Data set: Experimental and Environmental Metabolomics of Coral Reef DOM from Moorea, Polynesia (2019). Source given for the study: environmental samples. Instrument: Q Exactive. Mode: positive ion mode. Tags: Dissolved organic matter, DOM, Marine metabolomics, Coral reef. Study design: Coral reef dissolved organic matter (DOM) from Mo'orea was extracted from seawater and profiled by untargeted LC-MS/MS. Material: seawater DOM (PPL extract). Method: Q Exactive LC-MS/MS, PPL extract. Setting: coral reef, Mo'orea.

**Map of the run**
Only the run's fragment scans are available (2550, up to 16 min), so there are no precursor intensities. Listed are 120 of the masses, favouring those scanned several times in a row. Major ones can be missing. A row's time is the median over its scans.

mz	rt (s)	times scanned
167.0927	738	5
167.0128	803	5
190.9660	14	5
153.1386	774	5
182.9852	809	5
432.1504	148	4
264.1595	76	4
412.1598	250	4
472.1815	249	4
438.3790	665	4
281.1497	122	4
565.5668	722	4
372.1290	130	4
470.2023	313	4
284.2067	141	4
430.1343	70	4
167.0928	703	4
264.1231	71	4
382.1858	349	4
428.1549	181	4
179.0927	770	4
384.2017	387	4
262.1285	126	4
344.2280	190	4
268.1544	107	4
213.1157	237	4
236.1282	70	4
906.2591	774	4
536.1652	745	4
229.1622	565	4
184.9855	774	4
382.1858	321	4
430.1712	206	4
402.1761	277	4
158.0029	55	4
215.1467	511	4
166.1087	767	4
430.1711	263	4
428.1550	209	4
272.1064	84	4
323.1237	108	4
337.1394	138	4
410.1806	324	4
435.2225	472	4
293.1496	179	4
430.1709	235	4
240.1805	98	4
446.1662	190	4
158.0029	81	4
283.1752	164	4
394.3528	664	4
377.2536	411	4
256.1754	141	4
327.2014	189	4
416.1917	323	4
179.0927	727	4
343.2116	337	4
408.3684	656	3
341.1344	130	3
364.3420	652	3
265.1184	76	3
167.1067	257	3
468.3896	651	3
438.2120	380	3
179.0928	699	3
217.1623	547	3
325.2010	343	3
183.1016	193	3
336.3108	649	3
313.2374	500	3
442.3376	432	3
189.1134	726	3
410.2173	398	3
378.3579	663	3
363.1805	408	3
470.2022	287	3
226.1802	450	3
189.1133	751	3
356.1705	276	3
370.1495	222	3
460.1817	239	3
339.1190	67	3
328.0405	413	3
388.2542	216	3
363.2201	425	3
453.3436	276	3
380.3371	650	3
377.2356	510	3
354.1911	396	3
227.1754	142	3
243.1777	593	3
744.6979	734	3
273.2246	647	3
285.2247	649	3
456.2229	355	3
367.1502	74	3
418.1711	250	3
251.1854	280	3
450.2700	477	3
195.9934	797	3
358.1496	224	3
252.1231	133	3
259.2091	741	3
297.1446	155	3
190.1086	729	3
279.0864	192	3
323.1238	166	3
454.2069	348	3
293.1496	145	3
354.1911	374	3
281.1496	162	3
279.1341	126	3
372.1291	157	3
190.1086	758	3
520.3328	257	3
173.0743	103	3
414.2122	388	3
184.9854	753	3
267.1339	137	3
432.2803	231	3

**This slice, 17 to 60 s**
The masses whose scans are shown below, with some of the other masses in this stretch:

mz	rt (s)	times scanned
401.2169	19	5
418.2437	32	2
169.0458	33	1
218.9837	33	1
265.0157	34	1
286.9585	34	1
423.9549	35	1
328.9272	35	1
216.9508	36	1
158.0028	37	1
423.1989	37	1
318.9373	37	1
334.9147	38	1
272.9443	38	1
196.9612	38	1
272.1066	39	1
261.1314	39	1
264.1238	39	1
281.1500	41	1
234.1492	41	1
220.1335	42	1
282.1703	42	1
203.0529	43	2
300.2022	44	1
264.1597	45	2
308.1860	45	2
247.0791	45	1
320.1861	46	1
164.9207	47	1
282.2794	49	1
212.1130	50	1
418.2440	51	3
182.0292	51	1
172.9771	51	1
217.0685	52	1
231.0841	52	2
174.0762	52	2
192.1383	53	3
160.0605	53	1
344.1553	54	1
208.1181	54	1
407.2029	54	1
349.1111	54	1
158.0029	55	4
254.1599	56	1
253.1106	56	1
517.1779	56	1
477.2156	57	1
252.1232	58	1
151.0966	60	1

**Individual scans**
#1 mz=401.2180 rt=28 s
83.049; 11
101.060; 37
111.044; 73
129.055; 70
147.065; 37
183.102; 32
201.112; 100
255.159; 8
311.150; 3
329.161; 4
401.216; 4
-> Ion formula C20H33O8+; adduct and structure open. (p = 1.00).
Annotated peaks:
- m/z 401.216 C20H33O8+ precursor
- m/z 255.159 C14H23O4+
- m/z 201.112 C10H17O4+
- m/z 183.102 C10H15O3+
- m/z 147.065 C6H11O4+
- m/z 129.055 C6H9O3+
- m/z 111.044 C6H7O2+
- m/z 101.060 C5H9O2+
- m/z 83.049 C5H7O+

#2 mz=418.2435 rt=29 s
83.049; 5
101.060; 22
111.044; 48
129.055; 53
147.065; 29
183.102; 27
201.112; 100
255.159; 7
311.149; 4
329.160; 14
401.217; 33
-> [M+NH4]+ of C20H32O8. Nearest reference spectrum (AA-BD)2 cylic, O=C1CCCCC(=O)OCCCCOC(=O)CCCCC(=O)OCCCCO1; the fit is partial, so an isomer is as likely.
Annotated peaks:
- m/z 401.217 C20H33O8+ loss of NH3
- m/z 255.159 C14H23O4+
- m/z 201.112 C10H17O4+
- m/z 183.102 C10H15O3+
- m/z 147.065 C6H11O4+
- m/z 129.055 C6H9O3+
- m/z 111.044 C6H7O2+
- m/z 101.060 C5H9O2+
- m/z 83.049 C5H7O+

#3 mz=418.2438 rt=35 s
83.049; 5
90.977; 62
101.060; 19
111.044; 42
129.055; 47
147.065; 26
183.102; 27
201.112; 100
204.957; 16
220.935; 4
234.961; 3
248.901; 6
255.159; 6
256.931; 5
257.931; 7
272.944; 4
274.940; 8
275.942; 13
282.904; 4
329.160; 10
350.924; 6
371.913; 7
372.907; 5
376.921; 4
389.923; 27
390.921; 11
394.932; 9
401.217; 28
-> Ion formula C20H36NO8+; adduct and structure open. (p = 1.00).
Annotated peaks:
- m/z 401.217 C20H33O8+ loss of NH3
- m/z 329.160 C16H25O7+ loss of C4H11NO
- m/z 255.159 C14H23O4+
- m/z 201.112 C10H17O4+
- m/z 183.102 C10H15O3+
- m/z 147.065 C6H11O4+
- m/z 129.055 C6H9O3+
- m/z 111.044 C6H7O2+
- m/z 101.060 C5H9O2+
- m/z 83.049 C5H7O+

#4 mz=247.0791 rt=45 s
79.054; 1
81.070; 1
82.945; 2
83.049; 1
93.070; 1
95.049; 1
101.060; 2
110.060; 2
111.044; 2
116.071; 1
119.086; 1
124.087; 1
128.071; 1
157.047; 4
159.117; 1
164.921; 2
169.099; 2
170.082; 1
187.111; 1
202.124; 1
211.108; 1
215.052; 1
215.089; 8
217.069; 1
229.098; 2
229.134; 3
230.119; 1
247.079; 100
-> Ion formula probably C8H16NaO7+. A better scan would help confirm this.

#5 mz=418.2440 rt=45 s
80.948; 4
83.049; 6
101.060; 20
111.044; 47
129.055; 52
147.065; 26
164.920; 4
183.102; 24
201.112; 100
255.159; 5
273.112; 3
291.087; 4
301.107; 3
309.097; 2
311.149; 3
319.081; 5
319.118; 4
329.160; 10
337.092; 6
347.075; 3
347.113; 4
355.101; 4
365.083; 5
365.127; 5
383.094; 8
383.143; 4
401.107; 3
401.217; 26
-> Ion formula C20H36NO8+; adduct and structure open. (p = 1.00).
Annotated peaks:
- m/z 401.217 C20H33O8+ loss of NH3
- m/z 329.160 C16H25O7+ loss of C4H11NO
- m/z 255.159 C14H23O4+
- m/z 201.112 C10H17O4+
- m/z 183.102 C10H15O3+
- m/z 147.065 C6H11O4+
- m/z 129.055 C6H9O3+
- m/z 111.044 C6H7O2+
- m/z 101.060 C5H9O2+
- m/z 83.049 C5H7O+

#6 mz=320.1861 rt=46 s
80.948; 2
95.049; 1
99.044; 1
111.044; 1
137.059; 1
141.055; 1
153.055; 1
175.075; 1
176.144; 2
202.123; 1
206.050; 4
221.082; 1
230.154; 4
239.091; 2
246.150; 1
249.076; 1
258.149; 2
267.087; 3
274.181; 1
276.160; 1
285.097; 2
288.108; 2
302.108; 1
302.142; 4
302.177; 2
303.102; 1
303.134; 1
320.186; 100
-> Ion formula probably C18H26NO4+. A better scan would help confirm this. (p = 0.83).
Annotated peaks:
- m/z 320.186 C18H26NO4+ precursor
- m/z 276.160 C16H22NO3+ loss of C2H4O
- m/z 274.181 C17H24NO2+ loss of CH2O2
- m/z 258.149 C16H20NO2+ loss of C2H6O2
- m/z 246.150 C15H20NO2+ loss of C3H6O2
- m/z 230.154 C15H20NO+ loss of C3H6O3
- m/z 221.082 C12H13O4+ loss of C6H13N
- m/z 202.123 C13H16NO+
- m/z 176.144 C12H18N+
- m/z 175.075 C11H11O2+
- m/z 153.055 C8H9O3+
- m/z 141.055 C7H9O3+
- m/z 137.059 C8H9O2+
- m/z 111.044 C6H7O2+
- m/z 99.044 C5H7O2+
- m/z 95.049 C6H7O+

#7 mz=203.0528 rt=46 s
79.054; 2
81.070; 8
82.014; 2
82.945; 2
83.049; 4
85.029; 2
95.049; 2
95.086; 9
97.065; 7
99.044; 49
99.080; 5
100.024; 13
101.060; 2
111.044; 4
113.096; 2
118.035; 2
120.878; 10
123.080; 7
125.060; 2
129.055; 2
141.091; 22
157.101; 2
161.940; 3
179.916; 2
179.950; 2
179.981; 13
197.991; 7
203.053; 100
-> Ion formula probably C6H12NaO6+.

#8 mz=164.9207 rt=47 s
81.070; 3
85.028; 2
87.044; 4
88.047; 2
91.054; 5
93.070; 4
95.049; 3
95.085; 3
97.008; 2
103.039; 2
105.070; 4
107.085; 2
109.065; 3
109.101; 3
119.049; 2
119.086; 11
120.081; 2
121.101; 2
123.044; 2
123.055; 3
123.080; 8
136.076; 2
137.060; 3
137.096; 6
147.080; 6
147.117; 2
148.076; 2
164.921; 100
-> Formula: undetermined. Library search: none.

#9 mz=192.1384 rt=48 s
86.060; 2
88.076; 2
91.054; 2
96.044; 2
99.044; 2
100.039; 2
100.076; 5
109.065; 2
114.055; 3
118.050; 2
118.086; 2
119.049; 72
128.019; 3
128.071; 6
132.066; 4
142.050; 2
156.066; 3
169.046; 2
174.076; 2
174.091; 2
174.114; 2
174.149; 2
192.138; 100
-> Ion formula C12H18NO+; adduct and structure open. (p = 1.00).
Annotated peaks:
- m/z 192.138 C12H18NO+ precursor
- m/z 119.049 C8H7O+ loss of C4H11N
- m/z 100.076 C5H10NO+ loss of C7H8

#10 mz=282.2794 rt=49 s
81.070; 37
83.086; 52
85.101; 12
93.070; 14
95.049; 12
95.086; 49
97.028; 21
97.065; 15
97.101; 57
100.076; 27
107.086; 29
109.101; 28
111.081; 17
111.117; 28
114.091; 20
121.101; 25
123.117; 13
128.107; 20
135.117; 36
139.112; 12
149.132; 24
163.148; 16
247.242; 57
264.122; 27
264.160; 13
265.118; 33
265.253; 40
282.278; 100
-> A weak lead: FA 18:1 amide, C18H35NO, [M+H]+. (p = 0.62).
Annotated peaks:
- m/z 282.278 C18H36NO+ precursor
- m/z 265.253 C18H33O+ loss of NH3
- m/z 247.242 C18H31+ loss of H2O + NH3
- m/z 149.132 C11H17+
- m/z 139.112 C9H15O+
- m/z 135.117 C10H15+
- m/z 128.107 C7H14NO+
- m/z 123.117 C9H15+
- m/z 121.101 C9H13+
- m/z 114.091 C6H12NO+
- m/z 111.117 C8H15+
- m/z 111.081 C7H11O+
- m/z 109.101 C8H13+
- m/z 107.086 C8H11+
- m/z 100.076 C5H10NO+
- m/z 97.101 C7H13+
- m/z 97.065 C6H9O+
- m/z 95.086 C7H11+
- m/z 95.049 C6H7O+
- m/z 93.070 C7H9+
- m/z 85.101 C6H13+
- m/z 83.086 C6H11+
- m/z 81.070 C6H9+

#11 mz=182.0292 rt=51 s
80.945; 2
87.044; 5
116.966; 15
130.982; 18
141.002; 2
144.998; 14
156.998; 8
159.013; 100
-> Likely inorganic or metal-containing ion. A better scan would help confirm this. (p = 0.78)

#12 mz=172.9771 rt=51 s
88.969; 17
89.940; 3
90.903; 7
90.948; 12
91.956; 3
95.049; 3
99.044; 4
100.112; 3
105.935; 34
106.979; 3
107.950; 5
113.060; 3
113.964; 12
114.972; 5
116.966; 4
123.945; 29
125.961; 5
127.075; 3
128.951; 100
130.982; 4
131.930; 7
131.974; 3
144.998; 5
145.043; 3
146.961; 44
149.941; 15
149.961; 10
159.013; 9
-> Likely inorganic or metal-containing ion. (p = 0.80)

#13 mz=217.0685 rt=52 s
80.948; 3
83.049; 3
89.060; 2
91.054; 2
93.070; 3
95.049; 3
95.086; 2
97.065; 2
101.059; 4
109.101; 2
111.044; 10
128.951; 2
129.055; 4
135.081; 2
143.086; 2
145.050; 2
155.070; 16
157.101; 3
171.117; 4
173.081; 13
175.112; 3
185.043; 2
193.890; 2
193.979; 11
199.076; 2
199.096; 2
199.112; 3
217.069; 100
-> Ion formula C7H14NaO6+; adduct and structure open. A better scan would help confirm this.

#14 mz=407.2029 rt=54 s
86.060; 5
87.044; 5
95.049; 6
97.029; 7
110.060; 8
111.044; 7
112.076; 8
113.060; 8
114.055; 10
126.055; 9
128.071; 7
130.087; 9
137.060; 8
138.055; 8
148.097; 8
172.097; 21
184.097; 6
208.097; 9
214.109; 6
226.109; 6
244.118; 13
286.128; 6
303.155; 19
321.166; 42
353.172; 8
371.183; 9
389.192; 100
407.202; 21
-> Losses from the precursor: H2O to 389.192. Formula candidates: C17H31N2O9+ 0.79. Top candidate: [M+H]+ of C17H30N2O9. If C17H31N2O9+: assigned ions: 389.192 C17H29N2O8+, 353.172 C17H25N2O6+, 321.166 C13H25N2O7+, 303.155 C13H23N2O6+, 286.128 C13H20NO6+, 244.118 C11H18NO5+, 208.097 C11H14NO3+, 184.097 C9H14NO3+, 172.097 C8H14NO3+, 148.097 C6H14NO3+, 138.055 C7H8NO2+, 137.060 C8H9O2+, 130.087 C6H12NO2+, 128.071 C6H10NO2+, 126.055 C6H8NO2+, 114.055 C5H8NO2+, 113.060 C6H9O2+, 112.076 C6H10NO+, 111.044 C6H7O2+, 110.060 C6H8NO+, 97.029 C5H5O2+, 95.049 C6H7O+, 87.044 C4H7O2+, 86.060 C4H8NO+. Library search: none.

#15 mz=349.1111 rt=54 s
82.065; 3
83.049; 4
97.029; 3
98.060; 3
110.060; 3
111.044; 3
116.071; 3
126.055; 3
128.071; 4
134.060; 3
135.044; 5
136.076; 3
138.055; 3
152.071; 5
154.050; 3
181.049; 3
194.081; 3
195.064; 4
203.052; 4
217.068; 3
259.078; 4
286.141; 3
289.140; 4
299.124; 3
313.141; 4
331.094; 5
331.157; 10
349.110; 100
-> Ion formula probably C12H22NaO10+. A better scan would help confirm this.

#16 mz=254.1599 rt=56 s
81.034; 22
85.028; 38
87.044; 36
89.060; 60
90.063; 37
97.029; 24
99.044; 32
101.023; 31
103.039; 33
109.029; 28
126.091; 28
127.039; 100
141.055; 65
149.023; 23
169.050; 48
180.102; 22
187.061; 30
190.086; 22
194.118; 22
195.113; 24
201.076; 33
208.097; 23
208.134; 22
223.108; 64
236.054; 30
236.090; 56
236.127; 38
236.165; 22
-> Ion formula C10H24NO6+; adduct and structure open. A better scan would help confirm this. (p = 0.91).
Annotated peaks:
- m/z 141.055 C7H9O3+
- m/z 127.039 C6H7O3+
- m/z 109.029 C6H5O2+
- m/z 103.039 C4H7O3+
- m/z 101.023 C4H5O3+
- m/z 99.044 C5H7O2+
- m/z 97.029 C5H5O2+
- m/z 89.060 C4H9O2+
- m/z 87.044 C4H7O2+
- m/z 85.028 C4H5O2+
- m/z 81.034 C5H5O+

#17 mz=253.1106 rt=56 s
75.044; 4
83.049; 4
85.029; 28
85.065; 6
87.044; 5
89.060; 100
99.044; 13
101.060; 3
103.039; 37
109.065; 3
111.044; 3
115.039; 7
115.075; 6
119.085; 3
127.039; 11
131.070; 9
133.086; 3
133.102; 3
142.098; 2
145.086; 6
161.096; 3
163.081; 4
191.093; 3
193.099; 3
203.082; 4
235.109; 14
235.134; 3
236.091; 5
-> Low-mass fragments fit 145.086 C7H13O3+, 131.070 C6H11O3+, 115.075 C6H11O2+, 103.039 C4H7O3+, 89.060 C4H9O2+, 85.065 C5H9O+. Formula candidates: C10H21O5S+ 0.28. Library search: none.

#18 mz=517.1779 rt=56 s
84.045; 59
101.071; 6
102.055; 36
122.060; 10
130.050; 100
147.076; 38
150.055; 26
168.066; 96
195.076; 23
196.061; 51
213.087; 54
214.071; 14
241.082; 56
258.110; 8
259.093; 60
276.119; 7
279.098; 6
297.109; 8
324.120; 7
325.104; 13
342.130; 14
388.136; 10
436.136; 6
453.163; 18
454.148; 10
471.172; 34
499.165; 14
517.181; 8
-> Ion formula probably C20H29N4O12+. (p = 0.80).
Annotated peaks:
- m/z 517.181 C20H29N4O12+ precursor
- m/z 471.172 C19H27N4O10+ loss of CH2O2
- m/z 453.163 C19H25N4O9+ loss of CH2O2 + H2O
- m/z 436.136 C19H22N3O9+
- m/z 342.130 C14H20N3O7+
- m/z 325.104 C14H17N2O7+
- m/z 324.120 C14H18N3O6+
- m/z 297.109 C13H17N2O6+
- m/z 279.098 C13H15N2O5+
- m/z 276.119 C10H18N3O6+
- m/z 259.093 C10H15N2O6+
- m/z 241.082 C10H13N2O5+
- m/z 214.071 C9H12NO5+
- m/z 213.087 C9H13N2O4+
- m/z 196.061 C9H10NO4+
- m/z 195.076 C9H11N2O3+
- m/z 168.066 C8H10NO3+
- m/z 150.055 C8H8NO2+
- m/z 147.076 C5H11N2O3+
- m/z 130.050 C5H8NO3+
- m/z 122.060 C7H8NO+
- m/z 102.055 C4H8NO2+
- m/z 101.071 C4H9N2O+
- m/z 84.045 C4H6NO+

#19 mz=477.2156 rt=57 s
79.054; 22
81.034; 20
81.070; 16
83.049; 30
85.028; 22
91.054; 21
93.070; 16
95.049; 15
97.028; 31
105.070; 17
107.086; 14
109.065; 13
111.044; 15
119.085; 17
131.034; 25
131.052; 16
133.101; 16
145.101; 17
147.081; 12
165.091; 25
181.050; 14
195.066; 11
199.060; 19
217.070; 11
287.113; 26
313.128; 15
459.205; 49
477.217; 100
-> Losses from the precursor: H2O to 459.205. Low-mass fragments fit 165.091 C10H13O2+, 145.101 C11H13+, 133.101 C10H13+, 131.034 C5H7O4+, 119.085 C9H11+, 111.044 C6H7O2+, 109.065 C7H9O+, 107.086 C8H11+, 105.070 C8H9+, 97.028 C5H5O2+, 95.049 C6H7O+, 93.070 C7H9+, 91.054 C7H7+, 85.028 C4H5O2+, 83.049 C5H7O+, 81.070 C6H9+, 81.034 C5H5O+, 79.054 C6H7+. Formula candidates: C22H37O9S+ 0.35. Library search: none.

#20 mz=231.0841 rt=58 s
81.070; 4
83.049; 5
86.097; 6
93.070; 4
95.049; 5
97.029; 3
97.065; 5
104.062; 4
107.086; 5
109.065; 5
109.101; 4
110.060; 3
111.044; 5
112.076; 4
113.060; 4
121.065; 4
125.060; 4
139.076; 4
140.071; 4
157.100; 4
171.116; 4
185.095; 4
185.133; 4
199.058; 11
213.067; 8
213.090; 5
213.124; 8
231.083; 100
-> Losses from the precursor: CH4O to 199.058. Low-mass fragments fit 140.071 C7H10NO2+, 121.065 C8H9O+, 112.076 C6H10NO+, 110.060 C6H8NO+, 107.086 C8H11+, 95.049 C6H7O+, 93.070 C7H9+, 81.070 C6H9+. Formula: undetermined. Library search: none.

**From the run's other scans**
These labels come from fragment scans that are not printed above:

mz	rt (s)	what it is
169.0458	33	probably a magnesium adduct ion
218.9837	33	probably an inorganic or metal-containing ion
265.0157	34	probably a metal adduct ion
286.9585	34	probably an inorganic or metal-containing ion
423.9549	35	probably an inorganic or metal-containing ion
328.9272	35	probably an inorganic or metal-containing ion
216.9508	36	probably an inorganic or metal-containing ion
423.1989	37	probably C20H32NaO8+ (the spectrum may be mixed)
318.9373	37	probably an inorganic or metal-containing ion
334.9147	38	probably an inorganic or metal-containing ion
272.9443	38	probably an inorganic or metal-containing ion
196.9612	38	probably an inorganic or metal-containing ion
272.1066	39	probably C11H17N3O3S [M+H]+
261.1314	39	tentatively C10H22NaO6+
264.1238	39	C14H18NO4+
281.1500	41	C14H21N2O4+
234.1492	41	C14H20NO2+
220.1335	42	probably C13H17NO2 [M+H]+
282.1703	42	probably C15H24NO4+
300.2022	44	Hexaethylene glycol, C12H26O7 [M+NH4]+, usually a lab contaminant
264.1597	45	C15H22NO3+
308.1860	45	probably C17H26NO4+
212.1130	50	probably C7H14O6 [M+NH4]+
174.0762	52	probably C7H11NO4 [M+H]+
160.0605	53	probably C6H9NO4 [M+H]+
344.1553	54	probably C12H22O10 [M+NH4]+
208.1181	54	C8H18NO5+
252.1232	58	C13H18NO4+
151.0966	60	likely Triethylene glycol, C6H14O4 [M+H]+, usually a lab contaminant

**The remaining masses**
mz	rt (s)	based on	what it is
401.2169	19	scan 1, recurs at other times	C20H33O8+ (perhaps background, or a peak's tail)
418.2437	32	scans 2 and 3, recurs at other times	tentatively (AA-BD)2 cylic or an isomer, C20H32O8 [M+NH4]+, usually a lab contaminant (perhaps background, or a peak's tail)
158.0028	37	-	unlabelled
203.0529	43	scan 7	tentatively C6H12NaO6+
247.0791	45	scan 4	tentatively C8H16NaO7+
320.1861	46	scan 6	tentatively C18H26NO4+
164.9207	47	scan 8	unlabelled
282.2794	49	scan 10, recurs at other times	tentatively FA 18:1 amide, C18H35NO [M+H]+, usually a lab contaminant (perhaps background, or a peak's tail)
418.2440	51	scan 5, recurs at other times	C20H36NO8+ (perhaps background, or a peak's tail)
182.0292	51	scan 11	probably an inorganic or metal-containing ion
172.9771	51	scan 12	probably an inorganic or metal-containing ion
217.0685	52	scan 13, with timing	probably [M+Na]+ of the molecule that gives 212.1130 (C7H14O6)
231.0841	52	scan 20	unlabelled
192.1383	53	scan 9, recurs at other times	C12H18NO+ (perhaps background, or a peak's tail)
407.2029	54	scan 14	unlabelled
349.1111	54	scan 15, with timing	probably [M+Na]+ of the molecule that gives 344.1553 (C12H22O10)
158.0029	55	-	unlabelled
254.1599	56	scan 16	probably C10H24NO6+
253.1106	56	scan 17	unlabelled
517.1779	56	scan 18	tentatively C20H29N4O12+
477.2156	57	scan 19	unlabelled

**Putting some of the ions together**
- At 50 s, 2 masses probably come from one molecule, C7H14O6: 212.1130 [M+NH4]+ and 217.0685 [M+Na]+.
- At 54 s, 2 masses probably come from one molecule, C12H22O10: 344.1553 [M+NH4]+ and 349.1111 [M+Na]+.